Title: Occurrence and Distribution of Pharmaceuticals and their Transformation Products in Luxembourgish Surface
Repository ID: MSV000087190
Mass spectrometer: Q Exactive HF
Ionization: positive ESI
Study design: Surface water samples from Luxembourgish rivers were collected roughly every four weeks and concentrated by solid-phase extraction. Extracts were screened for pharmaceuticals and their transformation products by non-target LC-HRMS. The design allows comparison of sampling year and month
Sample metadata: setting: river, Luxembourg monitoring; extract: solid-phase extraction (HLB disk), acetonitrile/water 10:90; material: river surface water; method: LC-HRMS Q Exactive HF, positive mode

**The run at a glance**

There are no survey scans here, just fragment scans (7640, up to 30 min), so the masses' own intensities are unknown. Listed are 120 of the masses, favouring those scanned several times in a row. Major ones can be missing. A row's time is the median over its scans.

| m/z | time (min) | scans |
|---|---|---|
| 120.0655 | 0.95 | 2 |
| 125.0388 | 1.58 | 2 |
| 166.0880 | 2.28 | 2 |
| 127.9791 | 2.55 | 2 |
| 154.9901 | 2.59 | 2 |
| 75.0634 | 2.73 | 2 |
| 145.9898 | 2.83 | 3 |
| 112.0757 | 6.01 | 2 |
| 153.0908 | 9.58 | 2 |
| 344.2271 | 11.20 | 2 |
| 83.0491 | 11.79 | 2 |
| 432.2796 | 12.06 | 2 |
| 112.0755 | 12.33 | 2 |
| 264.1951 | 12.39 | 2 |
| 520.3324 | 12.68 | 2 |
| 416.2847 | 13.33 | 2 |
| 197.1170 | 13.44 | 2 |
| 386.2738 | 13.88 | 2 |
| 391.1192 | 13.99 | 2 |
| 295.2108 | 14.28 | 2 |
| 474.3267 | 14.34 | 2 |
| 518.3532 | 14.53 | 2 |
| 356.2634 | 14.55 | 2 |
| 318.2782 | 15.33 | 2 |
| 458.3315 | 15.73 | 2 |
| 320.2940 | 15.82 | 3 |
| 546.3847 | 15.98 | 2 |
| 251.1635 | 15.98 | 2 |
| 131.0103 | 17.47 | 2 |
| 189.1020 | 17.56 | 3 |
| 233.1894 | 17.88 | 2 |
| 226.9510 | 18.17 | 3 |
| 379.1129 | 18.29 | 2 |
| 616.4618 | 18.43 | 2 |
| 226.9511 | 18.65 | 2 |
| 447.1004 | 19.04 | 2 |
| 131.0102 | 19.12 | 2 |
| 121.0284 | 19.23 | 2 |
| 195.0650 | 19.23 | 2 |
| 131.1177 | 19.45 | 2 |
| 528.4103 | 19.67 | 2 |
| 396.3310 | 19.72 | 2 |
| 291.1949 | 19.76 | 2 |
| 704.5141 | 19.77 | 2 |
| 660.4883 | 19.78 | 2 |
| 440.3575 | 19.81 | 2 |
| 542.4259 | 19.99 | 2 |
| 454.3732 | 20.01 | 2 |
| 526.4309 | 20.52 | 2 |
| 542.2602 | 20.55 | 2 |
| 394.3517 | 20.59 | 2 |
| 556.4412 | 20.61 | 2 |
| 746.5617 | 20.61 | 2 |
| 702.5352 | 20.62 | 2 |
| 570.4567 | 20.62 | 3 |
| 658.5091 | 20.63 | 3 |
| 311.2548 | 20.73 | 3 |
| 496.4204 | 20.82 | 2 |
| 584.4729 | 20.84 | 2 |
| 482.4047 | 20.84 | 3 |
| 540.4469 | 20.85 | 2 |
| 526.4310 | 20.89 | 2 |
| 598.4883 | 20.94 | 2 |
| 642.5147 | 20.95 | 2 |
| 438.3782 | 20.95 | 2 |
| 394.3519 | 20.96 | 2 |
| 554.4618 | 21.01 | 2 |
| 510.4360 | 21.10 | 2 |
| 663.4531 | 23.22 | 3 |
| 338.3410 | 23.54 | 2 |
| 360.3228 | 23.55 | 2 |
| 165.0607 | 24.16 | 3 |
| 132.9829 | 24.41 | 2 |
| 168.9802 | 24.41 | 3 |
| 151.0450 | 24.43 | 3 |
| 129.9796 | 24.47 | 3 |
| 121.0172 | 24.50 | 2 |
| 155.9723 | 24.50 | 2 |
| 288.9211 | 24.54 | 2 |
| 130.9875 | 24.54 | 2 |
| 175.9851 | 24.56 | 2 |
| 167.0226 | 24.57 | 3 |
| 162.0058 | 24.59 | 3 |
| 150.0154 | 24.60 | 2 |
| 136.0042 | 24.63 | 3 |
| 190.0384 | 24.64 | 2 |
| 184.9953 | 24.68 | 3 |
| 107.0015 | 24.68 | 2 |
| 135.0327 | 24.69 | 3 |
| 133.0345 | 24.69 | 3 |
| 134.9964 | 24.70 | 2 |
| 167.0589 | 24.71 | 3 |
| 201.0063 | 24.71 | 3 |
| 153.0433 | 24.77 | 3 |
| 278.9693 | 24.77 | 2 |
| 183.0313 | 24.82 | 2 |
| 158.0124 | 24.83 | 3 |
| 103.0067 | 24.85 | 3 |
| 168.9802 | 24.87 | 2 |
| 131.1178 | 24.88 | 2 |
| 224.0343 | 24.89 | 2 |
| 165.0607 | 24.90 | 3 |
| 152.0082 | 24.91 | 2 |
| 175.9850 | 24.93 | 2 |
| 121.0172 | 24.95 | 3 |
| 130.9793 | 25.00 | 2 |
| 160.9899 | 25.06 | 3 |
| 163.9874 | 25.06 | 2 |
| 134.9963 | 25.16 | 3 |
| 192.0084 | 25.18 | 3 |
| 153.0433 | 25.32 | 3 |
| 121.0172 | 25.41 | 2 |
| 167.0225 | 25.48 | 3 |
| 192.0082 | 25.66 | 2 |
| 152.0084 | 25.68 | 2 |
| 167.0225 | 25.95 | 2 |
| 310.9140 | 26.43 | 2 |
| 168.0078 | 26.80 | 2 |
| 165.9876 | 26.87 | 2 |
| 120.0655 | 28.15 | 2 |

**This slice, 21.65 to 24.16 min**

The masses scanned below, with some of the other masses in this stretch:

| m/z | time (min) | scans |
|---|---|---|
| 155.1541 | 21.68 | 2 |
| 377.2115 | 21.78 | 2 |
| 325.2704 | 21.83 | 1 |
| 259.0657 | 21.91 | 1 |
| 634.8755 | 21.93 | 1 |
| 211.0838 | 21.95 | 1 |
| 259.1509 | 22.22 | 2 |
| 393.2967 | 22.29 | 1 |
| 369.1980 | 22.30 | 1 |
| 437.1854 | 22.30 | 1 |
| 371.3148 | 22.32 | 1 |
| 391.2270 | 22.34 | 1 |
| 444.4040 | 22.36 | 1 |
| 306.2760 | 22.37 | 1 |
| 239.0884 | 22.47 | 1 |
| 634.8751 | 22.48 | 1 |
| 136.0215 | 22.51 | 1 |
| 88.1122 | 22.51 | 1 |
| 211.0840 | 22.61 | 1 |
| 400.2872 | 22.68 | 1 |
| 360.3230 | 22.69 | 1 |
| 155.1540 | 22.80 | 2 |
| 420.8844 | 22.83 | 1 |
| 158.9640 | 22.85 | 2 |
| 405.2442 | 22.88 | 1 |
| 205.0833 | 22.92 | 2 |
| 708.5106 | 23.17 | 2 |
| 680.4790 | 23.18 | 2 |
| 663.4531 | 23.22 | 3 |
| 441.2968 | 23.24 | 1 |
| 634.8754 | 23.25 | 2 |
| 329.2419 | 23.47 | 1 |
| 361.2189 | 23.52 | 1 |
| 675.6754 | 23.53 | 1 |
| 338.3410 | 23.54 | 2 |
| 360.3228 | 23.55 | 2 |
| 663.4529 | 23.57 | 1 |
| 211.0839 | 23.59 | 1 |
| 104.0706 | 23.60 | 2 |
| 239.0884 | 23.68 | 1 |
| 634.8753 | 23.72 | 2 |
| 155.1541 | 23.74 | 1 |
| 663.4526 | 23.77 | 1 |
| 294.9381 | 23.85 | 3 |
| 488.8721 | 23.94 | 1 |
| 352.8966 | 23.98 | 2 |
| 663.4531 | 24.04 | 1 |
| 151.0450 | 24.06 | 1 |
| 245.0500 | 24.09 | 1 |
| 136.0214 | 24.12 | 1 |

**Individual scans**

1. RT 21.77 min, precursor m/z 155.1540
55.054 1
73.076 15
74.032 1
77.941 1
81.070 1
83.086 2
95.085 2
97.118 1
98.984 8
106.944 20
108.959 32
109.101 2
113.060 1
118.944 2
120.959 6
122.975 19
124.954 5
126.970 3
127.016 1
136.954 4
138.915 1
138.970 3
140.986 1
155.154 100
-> Best ion formula, uncertain: C9H19N2+. The call may need more than this one scan.

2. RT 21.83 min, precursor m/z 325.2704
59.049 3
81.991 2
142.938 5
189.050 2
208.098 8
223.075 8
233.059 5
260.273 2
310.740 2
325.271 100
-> Best ion formula, uncertain: C18H38NaO3+. Another ion of the same compound would help confirm this.

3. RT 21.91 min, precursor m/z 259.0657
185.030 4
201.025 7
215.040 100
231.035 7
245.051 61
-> Ranked ion formulas (unconfirmed): C8H19O5S2+, score 0.09.

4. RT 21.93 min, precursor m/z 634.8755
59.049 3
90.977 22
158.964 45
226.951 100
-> Reads as salt cluster ion. (p = 0.80)

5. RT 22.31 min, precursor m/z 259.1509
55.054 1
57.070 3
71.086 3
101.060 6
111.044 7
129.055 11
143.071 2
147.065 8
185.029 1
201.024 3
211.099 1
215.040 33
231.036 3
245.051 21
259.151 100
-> Fragments with one fitting formula: 71.086 C5H11+, 57.070 C4H9+.

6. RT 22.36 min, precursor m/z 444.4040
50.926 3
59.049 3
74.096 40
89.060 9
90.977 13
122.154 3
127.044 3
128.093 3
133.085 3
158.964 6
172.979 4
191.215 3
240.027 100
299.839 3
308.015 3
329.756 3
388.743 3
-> Fragments with one fitting formula: 89.060 C4H9O2+, 74.096 C4H12N+.

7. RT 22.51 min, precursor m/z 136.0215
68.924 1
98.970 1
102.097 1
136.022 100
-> Best ion formula, uncertain: C7H6NS+.

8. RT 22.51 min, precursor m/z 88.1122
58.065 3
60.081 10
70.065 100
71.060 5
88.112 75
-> Likely formula C5H13N ([M+H]+, ion C5H14N+).

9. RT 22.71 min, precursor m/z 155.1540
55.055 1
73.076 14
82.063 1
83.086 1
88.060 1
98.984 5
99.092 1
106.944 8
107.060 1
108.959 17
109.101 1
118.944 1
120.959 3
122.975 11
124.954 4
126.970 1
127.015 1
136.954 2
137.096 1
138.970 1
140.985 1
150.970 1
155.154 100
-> Best ion formula, uncertain: C9H19N2+. The call may need more than this one scan.

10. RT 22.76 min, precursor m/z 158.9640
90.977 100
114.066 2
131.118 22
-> Reads as salt cluster ion. A better scan would help confirm this. (p = 0.63)

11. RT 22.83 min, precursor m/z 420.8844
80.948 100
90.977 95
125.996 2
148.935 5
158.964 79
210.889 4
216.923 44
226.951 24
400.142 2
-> Reads as inorganic or metal-containing ion. (p = 0.80)

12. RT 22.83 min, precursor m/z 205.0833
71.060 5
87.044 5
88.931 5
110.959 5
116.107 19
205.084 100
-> Fragments with one fitting formula: 87.044 C4H7O2+, 71.060 C3H7N2+.

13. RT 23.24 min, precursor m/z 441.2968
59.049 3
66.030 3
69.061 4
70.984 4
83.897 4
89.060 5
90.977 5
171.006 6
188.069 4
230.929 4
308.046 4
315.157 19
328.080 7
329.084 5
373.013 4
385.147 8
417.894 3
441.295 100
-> The ion is C26H42NaO4+. A better scan would help confirm this.

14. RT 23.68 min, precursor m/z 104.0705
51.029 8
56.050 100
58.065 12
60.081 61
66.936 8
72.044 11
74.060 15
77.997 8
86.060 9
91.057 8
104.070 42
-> Likely formula C4H9NO2 ([M+H]+, ion C4H10NO2+). (p = 0.88).
Fragment ions:
- 104.070 precursor
- 86.060 C4H8NO+
- 74.060 C3H8NO+
- 72.044 C3H6NO+
- 60.081 C3H10N+
- 58.065 C3H8N+
- 56.050 C3H6N+

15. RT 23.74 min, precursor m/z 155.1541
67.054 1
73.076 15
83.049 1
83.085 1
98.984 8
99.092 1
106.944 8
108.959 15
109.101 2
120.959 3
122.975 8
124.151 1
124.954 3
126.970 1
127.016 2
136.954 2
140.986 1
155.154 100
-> Best ion formula, uncertain: C9H19N2+. The call may need more than this one scan.

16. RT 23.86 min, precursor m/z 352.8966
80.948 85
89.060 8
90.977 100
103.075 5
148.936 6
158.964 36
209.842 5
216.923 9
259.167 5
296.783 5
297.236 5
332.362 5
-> Reads as inorganic or metal-containing ion. (p = 0.80)

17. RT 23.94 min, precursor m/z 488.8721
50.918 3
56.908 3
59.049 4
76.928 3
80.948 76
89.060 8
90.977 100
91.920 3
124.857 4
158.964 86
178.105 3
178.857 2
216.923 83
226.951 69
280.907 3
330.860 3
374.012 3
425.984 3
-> Reads as inorganic or metal-containing ion. (p = 0.80)

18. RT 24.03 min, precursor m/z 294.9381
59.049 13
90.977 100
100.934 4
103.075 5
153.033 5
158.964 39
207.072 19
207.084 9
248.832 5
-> Reads as salt cluster ion. (p = 0.80)

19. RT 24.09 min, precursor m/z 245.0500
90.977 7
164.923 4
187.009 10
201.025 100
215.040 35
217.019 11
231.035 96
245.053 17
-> Precursor loses C2H4 to 217.019, CH2O to 215.040. Ranked ion formulas (unconfirmed): C12H15Cl2O+, score 0.16; C10H14ClN2OS+, score 0.15; C11H9N4OS+, score 0.14.

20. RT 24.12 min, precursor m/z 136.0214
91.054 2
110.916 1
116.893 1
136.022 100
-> Best ion formula, uncertain: C7H6NS+.

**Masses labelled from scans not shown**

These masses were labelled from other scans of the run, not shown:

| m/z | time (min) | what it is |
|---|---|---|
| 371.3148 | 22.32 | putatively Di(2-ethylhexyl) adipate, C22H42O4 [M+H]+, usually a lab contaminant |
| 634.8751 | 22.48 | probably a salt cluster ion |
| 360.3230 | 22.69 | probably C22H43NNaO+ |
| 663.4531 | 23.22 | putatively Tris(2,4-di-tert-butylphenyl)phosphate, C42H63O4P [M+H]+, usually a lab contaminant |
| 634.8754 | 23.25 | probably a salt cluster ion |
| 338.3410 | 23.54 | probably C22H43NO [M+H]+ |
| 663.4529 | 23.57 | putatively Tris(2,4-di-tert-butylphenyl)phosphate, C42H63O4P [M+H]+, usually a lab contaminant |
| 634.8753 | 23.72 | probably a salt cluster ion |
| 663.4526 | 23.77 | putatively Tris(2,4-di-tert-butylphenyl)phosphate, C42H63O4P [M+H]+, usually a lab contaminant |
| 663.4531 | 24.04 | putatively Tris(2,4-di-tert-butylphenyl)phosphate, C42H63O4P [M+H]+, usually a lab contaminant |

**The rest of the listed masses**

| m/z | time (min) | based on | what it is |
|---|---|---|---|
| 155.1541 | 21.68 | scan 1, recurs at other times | tentatively C9H19N2+ (perhaps background, or a peak's tail) |
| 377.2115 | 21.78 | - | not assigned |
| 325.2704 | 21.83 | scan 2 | tentatively C18H38NaO3+ |
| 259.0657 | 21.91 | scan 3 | not assigned |
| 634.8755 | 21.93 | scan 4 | probably a salt cluster ion |
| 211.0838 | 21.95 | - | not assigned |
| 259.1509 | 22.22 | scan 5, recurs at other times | not assigned (perhaps background, or a peak's tail) |
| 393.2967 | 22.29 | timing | probably [M+Na]+ of the molecule that gives 371.3148 (putatively Di(2-ethylhexyl) adipate), usually a lab contaminant |
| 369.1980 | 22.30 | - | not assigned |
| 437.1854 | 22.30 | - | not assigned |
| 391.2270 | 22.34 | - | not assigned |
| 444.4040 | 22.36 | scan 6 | not assigned |
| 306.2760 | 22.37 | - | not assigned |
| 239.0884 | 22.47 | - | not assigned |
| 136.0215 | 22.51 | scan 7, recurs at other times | tentatively C7H6NS+ (perhaps background, or a peak's tail) |
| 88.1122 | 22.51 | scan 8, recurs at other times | probably C5H13N [M+H]+ (perhaps background, or a peak's tail) |
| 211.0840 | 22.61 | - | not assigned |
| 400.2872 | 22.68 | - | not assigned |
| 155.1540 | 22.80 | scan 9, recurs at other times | tentatively C9H19N2+ (perhaps background, or a peak's tail) |
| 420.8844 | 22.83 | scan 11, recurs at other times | probably an inorganic or metal-containing ion (perhaps background, or a peak's tail) |
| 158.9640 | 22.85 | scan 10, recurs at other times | probably a salt cluster ion (perhaps background, or a peak's tail) |
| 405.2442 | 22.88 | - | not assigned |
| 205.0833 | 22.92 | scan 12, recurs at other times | not assigned (perhaps background, or a peak's tail) |
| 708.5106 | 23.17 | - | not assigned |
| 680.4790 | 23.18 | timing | probably [M+NH4]+ of the molecule that gives 663.4531 (putatively Tris(2,4-di-tert-butylphenyl)phosphate), usually a lab contaminant |
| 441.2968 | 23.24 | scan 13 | probably C26H42NaO4+ |
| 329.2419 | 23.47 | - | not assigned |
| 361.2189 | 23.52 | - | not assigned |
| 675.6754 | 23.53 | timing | probably [2M+H]+ of the molecule that gives 338.3410 (C22H43NO) |
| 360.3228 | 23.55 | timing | probably [M+Na]+ of the molecule that gives 338.3410 (C22H43NO) |
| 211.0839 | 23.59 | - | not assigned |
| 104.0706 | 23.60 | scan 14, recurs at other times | probably C4H9NO2 [M+H]+ (perhaps background, or a peak's tail) |
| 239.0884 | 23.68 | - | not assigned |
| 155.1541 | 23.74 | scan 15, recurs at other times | tentatively C9H19N2+ (perhaps background, or a peak's tail) |
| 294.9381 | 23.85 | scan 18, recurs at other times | probably a salt cluster ion (perhaps background, or a peak's tail) |
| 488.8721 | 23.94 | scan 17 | probably an inorganic or metal-containing ion |
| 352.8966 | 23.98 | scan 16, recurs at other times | probably an inorganic or metal-containing ion (perhaps background, or a peak's tail) |
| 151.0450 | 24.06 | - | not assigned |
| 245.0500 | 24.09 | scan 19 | not assigned |
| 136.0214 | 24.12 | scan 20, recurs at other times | tentatively C7H6NS+ (perhaps background, or a peak's tail) |

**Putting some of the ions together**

- At 22.32 min, 2 masses probably come from one molecule, putatively Di(2-ethylhexyl) adipate (C22H42O4), usually a lab contaminant: 371.3148 [M+H]+ and 393.2967 [M+Na]+.
- At 23.22 min, 2 masses probably come from one molecule, putatively Tris(2,4-di-tert-butylphenyl)phosphate (C42H63O4P), usually a lab contaminant: 663.4531 [M+H]+ and 680.4790 [M+NH4]+.
- At 23.54 min, 3 masses probably come from one molecule, C22H43NO: 338.3410 [M+H]+, 360.3228 [M+Na]+ and 675.6754 [2M+H]+.